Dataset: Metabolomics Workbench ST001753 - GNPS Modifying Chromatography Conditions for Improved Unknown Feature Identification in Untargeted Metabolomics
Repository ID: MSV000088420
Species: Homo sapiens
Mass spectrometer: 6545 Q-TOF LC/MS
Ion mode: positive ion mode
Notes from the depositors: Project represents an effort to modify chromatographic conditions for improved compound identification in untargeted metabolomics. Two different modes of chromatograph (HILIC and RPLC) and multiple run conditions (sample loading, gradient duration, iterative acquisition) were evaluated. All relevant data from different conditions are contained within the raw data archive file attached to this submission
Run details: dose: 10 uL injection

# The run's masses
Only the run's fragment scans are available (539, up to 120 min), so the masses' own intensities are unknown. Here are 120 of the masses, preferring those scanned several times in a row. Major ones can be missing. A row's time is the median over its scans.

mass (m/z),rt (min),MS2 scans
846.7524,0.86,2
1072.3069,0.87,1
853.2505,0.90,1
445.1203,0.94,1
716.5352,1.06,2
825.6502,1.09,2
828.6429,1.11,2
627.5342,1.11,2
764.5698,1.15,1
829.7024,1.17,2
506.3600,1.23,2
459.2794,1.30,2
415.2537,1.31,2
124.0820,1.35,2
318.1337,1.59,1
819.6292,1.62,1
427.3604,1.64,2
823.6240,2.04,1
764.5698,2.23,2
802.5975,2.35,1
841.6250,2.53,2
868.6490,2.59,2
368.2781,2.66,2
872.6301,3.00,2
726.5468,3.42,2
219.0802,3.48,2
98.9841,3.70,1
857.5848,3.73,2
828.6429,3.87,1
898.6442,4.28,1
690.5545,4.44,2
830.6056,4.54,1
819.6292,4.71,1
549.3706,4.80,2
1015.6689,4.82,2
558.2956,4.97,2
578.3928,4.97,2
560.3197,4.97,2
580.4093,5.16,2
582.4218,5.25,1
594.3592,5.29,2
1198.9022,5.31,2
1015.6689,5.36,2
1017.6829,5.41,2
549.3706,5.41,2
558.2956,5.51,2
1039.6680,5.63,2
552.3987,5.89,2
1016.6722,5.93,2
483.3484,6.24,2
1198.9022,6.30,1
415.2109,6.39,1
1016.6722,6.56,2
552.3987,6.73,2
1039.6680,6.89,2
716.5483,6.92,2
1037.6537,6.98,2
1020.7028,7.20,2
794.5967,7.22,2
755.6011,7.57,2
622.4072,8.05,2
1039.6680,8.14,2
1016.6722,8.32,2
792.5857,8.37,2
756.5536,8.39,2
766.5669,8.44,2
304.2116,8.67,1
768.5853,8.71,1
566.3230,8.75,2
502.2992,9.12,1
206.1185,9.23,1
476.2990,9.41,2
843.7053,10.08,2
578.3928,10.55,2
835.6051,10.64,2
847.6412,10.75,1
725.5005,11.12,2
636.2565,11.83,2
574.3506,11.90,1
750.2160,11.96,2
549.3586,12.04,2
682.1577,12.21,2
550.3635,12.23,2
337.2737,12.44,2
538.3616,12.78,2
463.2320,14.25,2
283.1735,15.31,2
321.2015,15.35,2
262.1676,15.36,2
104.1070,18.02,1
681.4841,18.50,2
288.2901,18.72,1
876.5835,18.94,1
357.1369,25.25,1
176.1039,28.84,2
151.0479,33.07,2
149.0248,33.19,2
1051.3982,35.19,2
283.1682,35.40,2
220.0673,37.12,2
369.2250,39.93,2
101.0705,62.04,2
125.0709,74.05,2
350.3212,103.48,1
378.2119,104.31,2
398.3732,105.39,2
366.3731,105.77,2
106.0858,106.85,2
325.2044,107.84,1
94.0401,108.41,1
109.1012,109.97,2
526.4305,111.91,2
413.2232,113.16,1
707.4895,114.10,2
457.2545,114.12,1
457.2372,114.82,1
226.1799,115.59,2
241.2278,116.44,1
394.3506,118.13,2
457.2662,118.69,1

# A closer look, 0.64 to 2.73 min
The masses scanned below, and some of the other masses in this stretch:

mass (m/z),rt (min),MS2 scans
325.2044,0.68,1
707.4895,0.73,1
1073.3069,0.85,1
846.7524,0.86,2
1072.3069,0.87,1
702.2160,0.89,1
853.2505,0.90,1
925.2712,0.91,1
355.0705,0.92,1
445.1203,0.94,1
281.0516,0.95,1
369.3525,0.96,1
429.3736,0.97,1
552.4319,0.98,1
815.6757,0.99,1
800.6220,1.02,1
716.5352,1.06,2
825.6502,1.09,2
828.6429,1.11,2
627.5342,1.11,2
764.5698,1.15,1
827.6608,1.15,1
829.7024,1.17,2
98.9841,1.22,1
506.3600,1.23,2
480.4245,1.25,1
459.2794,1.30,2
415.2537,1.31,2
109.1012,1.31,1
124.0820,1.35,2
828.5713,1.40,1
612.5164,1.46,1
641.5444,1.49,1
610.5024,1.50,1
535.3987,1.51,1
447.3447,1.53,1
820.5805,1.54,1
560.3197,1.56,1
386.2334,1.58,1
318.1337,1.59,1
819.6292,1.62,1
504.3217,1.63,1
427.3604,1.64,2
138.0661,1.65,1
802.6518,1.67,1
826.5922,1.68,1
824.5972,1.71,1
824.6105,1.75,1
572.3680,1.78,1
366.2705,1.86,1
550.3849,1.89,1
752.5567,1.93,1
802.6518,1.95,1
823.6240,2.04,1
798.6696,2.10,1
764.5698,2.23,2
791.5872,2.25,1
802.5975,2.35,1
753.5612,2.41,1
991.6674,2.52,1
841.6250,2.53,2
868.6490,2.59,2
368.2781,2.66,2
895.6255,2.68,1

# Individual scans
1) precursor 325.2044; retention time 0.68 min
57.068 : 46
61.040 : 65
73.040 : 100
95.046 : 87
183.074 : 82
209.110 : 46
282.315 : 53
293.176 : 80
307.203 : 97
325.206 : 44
Neutral losses: CH4O to 293.176. Low-mass fragments fit 73.040 C2H5N2O+. Formula: undetermined. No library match.

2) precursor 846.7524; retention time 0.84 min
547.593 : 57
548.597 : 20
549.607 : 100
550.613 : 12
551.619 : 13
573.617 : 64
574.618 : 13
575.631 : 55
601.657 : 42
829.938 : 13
Ion formula C53H100NO6+; adduct and structure open. This scan alone may not settle the call.

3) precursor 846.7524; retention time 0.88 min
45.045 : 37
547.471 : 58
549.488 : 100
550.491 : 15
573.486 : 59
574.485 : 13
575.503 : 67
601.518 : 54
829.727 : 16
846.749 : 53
Lipid: TG 50:3 (C53H96O6, [M+NH4]+). Only the total of carbons and double bonds is known.
Peak assignments: 547.471 = C35H63O4+; 549.488 = C35H65O4+; 573.486 = C37H65O4+; 574.485 = C36H64NO4+; 575.503 = C37H67O4+; 601.518 = C39H69O4+; 829.727 = C53H97O6+ loss of NH3; 846.749 = C53H100NO6+ precursor

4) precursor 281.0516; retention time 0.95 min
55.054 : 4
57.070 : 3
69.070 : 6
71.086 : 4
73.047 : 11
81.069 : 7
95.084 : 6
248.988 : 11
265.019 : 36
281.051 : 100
Low-mass fragments fit 71.086 C5H11+, 69.070 C5H9+, 57.070 C4H9+, 55.054 C4H7+. Formula: undetermined. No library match.

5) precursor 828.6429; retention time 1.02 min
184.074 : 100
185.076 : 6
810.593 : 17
Ion C47H91NO8P+, likely [M+H]+ of C47H90NO8P; structure open.
Peak assignments: 184.074 = C5H15NO4P+

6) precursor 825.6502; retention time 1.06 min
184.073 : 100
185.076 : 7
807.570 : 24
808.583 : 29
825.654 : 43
Ion formula C47H90N2O7P+; adduct and structure open. This scan alone may not settle the call.
Peak assignments: 184.073 = C5H15NO4P+; 825.654 = C47H90N2O7P+ precursor

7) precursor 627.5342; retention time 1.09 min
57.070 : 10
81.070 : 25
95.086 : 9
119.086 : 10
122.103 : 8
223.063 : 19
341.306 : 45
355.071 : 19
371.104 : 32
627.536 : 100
Low-mass fragments fit 119.086 C9H11+, 95.086 C7H11+, 81.070 C6H9+, 57.070 C4H9+. Formula: undetermined. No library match.

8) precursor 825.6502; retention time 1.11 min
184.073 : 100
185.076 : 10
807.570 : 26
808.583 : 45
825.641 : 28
Ion formula C47H90N2O7P+; adduct and structure open.
Peak assignments: 184.073 = C5H15NO4P+; 825.641 = C47H90N2O7P+ precursor

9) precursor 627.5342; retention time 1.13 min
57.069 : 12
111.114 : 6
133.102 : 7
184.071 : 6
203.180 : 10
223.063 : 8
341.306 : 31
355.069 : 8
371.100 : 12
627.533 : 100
Low-mass fragments fit 133.102 C10H13+, 57.069 C4H9+. Formula: undetermined. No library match.

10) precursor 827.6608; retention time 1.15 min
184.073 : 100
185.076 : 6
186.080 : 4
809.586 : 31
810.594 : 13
Tentative composition C47H90N2O7P+. What was isolated is the M+2 isotope of that ion.

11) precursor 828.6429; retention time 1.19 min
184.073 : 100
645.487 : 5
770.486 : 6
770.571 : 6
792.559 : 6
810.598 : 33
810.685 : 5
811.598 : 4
Tentative composition C47H91NO8P+.
Peak assignments: 184.073 = C5H15NO4P+; 645.487 = C36H70O7P+; 770.571 = C43H81NO8P+ loss of C4H10

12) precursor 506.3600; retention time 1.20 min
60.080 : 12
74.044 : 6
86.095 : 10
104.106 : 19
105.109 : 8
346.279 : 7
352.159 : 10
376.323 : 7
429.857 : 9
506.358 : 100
Ion C26H53NO6P+, likely [M+H]+ of C26H52NO6P; structure open.

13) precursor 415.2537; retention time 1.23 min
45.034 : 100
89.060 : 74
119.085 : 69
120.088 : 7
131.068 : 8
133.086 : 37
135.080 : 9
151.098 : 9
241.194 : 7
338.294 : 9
[M+H]+ of C18H38O10; a weak lead is Nonaethylene glycol, OCCOCCOCCOCCOCCOCCOCCOCCOCCO or something close to it.
Peak assignments: 45.034 = C2H5O+; 89.060 = C4H9O2+; 119.085 = C9H11+; 133.086 = C6H13O3+; 135.080 = C9H11O+
Structure candidates for C18H38O10 [M+H]+, most likely first: Nonaethylene glycol, OCCOCCOCCOCCOCCOCCOCCOCCOCCO (0.34); not listed (0.66)

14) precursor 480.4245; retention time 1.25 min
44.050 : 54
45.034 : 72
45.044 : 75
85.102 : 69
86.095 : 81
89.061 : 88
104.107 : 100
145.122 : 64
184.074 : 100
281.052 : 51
Low-mass fragments fit 104.107 C5H14NO+, 89.061 C4H9O2+, 86.095 C5H12N+, 85.102 C6H13+, 45.034 C2H5O+, 44.050 C2H6N+. Often a marker: 104.107 (choline), 89.061 (polyethylene glycol unit); isomers are possible. Formula: undetermined. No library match.

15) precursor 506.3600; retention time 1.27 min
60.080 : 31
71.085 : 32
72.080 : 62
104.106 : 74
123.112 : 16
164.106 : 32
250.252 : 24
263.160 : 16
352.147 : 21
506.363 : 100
Ion C26H53NO6P+, likely [M+H]+ of C26H52NO6P; structure open.
Peak assignments: 60.080 = C3H10N+; 71.085 = C5H11+; 72.080 = C4H10N+; 104.106 = C5H14NO+; 164.106 = C10H14NO+; 250.252 = C17H32N+; 506.363 = C26H53NO6P+ precursor

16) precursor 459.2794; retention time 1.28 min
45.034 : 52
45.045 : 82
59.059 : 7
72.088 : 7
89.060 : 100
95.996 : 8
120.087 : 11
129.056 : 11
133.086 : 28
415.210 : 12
Likely decaethylene glycol, OCCOCCOCCOCCOCCOCCOCCOCCOCCOCCO (C20H42O11, [M+H]+). This scan alone may not settle the call.
Peak assignments: 45.034 = C2H5O+; 89.060 = C4H9O2+ from *CCOCCO; 133.086 = C6H13O3+ from *CCOCCOCCO
Structure candidates for C20H42O11 [M+H]+, most likely first: decaethylene glycol, OCCOCCOCCOCCOCCOCCOCCOCCOCCOCCO (0.74); not listed (0.26)

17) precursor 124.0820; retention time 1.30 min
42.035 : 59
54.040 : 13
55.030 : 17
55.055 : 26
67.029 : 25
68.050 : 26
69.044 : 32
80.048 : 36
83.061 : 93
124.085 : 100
Formula: undetermined. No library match.

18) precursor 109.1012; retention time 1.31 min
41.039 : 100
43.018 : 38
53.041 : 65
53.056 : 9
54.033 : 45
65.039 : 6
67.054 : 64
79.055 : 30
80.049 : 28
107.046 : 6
Tentative composition C8H13+.
Peak assignments: 41.039 = C3H5+ loss of C5H8; 65.039 = C5H5+ loss of C3H8; 67.054 = C5H7+ loss of C3H6; 79.055 = C6H7+ loss of C2H6

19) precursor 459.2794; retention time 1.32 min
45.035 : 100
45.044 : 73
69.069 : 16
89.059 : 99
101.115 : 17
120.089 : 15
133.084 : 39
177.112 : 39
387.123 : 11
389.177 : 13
Tentative composition C20H43O11+.

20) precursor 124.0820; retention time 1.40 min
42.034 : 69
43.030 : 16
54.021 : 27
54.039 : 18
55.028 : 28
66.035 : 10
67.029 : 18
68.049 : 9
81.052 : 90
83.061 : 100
Formula: undetermined. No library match.

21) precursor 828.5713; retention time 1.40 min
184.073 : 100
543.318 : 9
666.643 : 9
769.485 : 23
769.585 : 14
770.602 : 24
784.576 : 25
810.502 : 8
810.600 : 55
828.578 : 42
Tentative composition C43H84NNaO10P+. This ion alone may not settle the call.
Peak assignments: 666.643 = C42H84NO4+; 784.576 = C42H84NNaO8P+ loss of CO2; 828.578 = C43H84NNaO10P+ precursor

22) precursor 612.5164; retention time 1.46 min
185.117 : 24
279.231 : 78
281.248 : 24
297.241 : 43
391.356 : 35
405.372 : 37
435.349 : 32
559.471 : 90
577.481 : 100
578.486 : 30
Ion C36H70NO6+, likely [M+NH4]+ of C36H66O6; structure open.
Peak assignments: 185.117 = C10H17O3+; 279.231 = C18H31O2+; 281.248 = C18H33O2+; 297.241 = C18H33O3+; 391.356 = C26H47O2+; 405.372 = C27H49O2+; 559.471 = C36H63O4+ loss of 2 H2O + NH3; 577.481 = C36H65O5+ loss of H2O + NH3

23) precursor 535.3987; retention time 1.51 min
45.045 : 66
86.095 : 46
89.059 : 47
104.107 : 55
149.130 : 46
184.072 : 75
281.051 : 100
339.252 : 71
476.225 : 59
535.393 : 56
Low-mass fragments fit 104.107 C5H14NO+, 89.059 C4H9O2+. Often a marker: 104.107 (choline), 89.059 (polyethylene glycol unit); isomers are possible. Formula: undetermined. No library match.

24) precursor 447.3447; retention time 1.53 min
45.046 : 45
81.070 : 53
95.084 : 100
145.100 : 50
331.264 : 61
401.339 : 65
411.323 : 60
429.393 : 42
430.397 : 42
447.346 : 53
Neutral losses: 2 H2O to 411.323, CH2O2 to 401.339. Low-mass fragments fit 81.070 C6H9+. Formula: undetermined. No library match.

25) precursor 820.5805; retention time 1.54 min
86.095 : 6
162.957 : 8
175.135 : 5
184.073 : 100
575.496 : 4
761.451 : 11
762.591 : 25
Tentative composition C47H83NO8P+.
Peak assignments: 86.095 = C5H12N+; 184.073 = C5H15NO4P+

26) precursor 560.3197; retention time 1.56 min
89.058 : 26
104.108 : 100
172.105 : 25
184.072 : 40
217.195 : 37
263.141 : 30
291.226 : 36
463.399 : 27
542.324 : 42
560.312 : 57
Formula: undetermined. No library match.

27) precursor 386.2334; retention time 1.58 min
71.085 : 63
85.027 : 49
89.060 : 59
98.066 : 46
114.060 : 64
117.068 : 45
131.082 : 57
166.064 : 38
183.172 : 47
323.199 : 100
Tentative composition C23H32NO4+.

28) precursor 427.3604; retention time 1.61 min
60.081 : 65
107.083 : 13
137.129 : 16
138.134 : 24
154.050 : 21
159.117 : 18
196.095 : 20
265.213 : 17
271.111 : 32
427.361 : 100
Low-mass fragments fit 159.117 C12H15+, 60.081 C3H10N+. Formula: undetermined. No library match.

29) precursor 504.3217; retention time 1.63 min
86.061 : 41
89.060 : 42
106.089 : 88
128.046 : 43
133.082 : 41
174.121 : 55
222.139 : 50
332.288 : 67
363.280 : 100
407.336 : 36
Low-mass fragments fit 89.060 C4H9O2+. Often a marker: 89.060 (polyethylene glycol unit); isomers are possible. Formula: undetermined. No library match.

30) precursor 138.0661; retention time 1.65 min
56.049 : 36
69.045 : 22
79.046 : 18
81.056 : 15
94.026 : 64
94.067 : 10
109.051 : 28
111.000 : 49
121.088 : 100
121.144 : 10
Tentative composition C6H8N3O+.

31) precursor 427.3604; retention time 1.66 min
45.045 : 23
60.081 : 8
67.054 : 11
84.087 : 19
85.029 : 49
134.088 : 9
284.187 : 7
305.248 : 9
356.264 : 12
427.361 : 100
Tentative composition C25H48NO4+. What was isolated is the M+1 isotope of that ion.

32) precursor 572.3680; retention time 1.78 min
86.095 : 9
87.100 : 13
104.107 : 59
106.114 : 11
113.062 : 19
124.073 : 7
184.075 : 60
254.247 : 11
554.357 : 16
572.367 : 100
Fragments are those of a lysophosphatidylcholine. Mass fits LPC 22:4, C30H54NO7P, as [M+H]+.
Peak assignments: 86.095 = C5H12N+; 104.107 = C5H14NO+; 184.075 = C12H10NO+; 254.247 = C16H32NO+; 554.357 = C30H53NO6P+ loss of H2O; 572.367 = C30H55NO7P+ precursor

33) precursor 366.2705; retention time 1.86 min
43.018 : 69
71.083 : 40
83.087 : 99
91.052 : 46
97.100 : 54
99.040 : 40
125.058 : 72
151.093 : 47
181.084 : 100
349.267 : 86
Low-mass fragments fit 83.087 C6H11+, 43.018 C2H3O+. Formula: undetermined. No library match.

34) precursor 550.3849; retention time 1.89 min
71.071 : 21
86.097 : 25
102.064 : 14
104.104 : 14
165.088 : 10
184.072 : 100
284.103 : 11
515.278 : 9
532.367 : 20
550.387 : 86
Low-mass fragments fit 86.097 C5H12N+. Formula: undetermined. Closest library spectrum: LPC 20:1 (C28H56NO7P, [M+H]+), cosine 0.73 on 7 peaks; too weak to name it.

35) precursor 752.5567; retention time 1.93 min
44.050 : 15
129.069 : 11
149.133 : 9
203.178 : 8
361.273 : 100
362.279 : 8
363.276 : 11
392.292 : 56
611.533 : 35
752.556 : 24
A weak lead: PE O-38:5, C43H78NO7P, [M+H]+.
Peak assignments: 44.050 = C2H6N+; 129.069 = C10H9+; 149.133 = C11H17+; 203.178 = C15H23+; 361.273 = C23H37O3+; 752.556 = C43H79NO7P+ precursor

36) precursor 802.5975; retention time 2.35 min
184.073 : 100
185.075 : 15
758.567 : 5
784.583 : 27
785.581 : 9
Likely the lipid PC 36:2;O (C44H84NO9P, [M+H]+).
Peak assignments: 184.073 = C5H15NO4P+; 758.567 = C42H81NO8P+ loss of C2H4O; 784.583 = C44H83NO8P+ loss of H2O

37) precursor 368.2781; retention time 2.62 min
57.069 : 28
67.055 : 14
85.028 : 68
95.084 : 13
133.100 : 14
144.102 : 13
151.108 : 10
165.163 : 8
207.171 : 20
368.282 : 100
Lipid: CAR 14:2 (C21H37NO4, [M+H]+).
Peak assignments: 57.069 = C4H9+; 67.055 = C5H7+; 85.028 = C4H5O2+; 144.102 = C7H14NO2+; 165.163 = C12H21+; 368.282 = C21H38NO4+ precursor

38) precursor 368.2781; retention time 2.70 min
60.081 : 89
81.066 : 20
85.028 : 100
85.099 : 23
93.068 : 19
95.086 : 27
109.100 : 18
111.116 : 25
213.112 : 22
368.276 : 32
Tentative composition C21H38NO4+. Class: Fatty Acyls.
Peak assignments: 60.081 = C3H10N+; 85.028 = C4H5O2+; 95.086 = C7H11+; 109.100 = C8H13+; 111.116 = C8H15+; 213.112 = C11H17O4+; 368.276 = C21H38NO4+ precursor

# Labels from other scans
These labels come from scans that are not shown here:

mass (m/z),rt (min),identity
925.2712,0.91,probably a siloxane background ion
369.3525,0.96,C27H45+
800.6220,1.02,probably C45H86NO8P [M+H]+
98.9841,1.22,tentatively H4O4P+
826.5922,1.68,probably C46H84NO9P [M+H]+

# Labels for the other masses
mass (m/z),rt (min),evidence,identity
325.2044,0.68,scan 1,unknown
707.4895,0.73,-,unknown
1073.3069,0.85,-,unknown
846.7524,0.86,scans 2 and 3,"TG 50:3, C53H96O6 [M+NH4]+"
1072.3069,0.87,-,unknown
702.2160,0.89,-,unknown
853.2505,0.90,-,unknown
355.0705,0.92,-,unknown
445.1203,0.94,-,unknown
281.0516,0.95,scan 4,unknown
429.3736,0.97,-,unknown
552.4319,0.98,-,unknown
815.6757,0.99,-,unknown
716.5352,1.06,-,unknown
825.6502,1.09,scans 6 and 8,probably C47H90N2O7P+
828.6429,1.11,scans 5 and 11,probably C47H90NO8P [M+H]+
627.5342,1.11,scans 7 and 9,unknown
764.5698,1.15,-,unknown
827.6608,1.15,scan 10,perhaps an isotope peak of C47H90N2O7P+
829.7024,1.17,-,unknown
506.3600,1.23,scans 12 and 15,probably C26H52NO6P [M+H]+
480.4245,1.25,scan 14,unknown
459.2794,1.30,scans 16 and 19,"likely decaethylene glycol, C20H42O11 [M+H]+, usually a lab contaminant"
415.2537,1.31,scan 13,"tentatively Nonaethylene glycol or an isomer, C18H38O10 [M+H]+, usually a lab contaminant"
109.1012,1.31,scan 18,tentatively C8H13+
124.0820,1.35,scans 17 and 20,unknown
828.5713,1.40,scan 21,tentatively C43H84NNaO10P+
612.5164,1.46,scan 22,probably C36H66O6 [M+NH4]+
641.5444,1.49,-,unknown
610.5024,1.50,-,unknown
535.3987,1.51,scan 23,unknown
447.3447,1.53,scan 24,unknown
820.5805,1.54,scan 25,tentatively C47H83NO8P+
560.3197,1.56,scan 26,unknown
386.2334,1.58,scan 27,tentatively C23H32NO4+
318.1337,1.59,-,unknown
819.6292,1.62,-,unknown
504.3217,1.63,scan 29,unknown
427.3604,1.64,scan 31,perhaps an isotope peak of C25H48NO4+
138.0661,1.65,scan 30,tentatively C6H8N3O+
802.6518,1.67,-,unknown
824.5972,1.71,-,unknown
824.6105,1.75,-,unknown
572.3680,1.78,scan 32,"LPC 22:4, C30H54NO7P [M+H]+"
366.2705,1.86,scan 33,unknown
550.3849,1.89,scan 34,unknown
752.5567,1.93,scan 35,"tentatively PE O-38:5, C43H78NO7P [M+H]+"
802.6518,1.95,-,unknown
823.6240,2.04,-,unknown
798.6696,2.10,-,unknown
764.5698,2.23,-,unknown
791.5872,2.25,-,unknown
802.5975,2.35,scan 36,"likely PC 36:2;O, C44H84NO9P [M+H]+"
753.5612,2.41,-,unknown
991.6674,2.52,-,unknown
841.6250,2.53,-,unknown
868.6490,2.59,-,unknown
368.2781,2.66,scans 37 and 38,"CAR 14:2, C21H37NO4 [M+H]+"
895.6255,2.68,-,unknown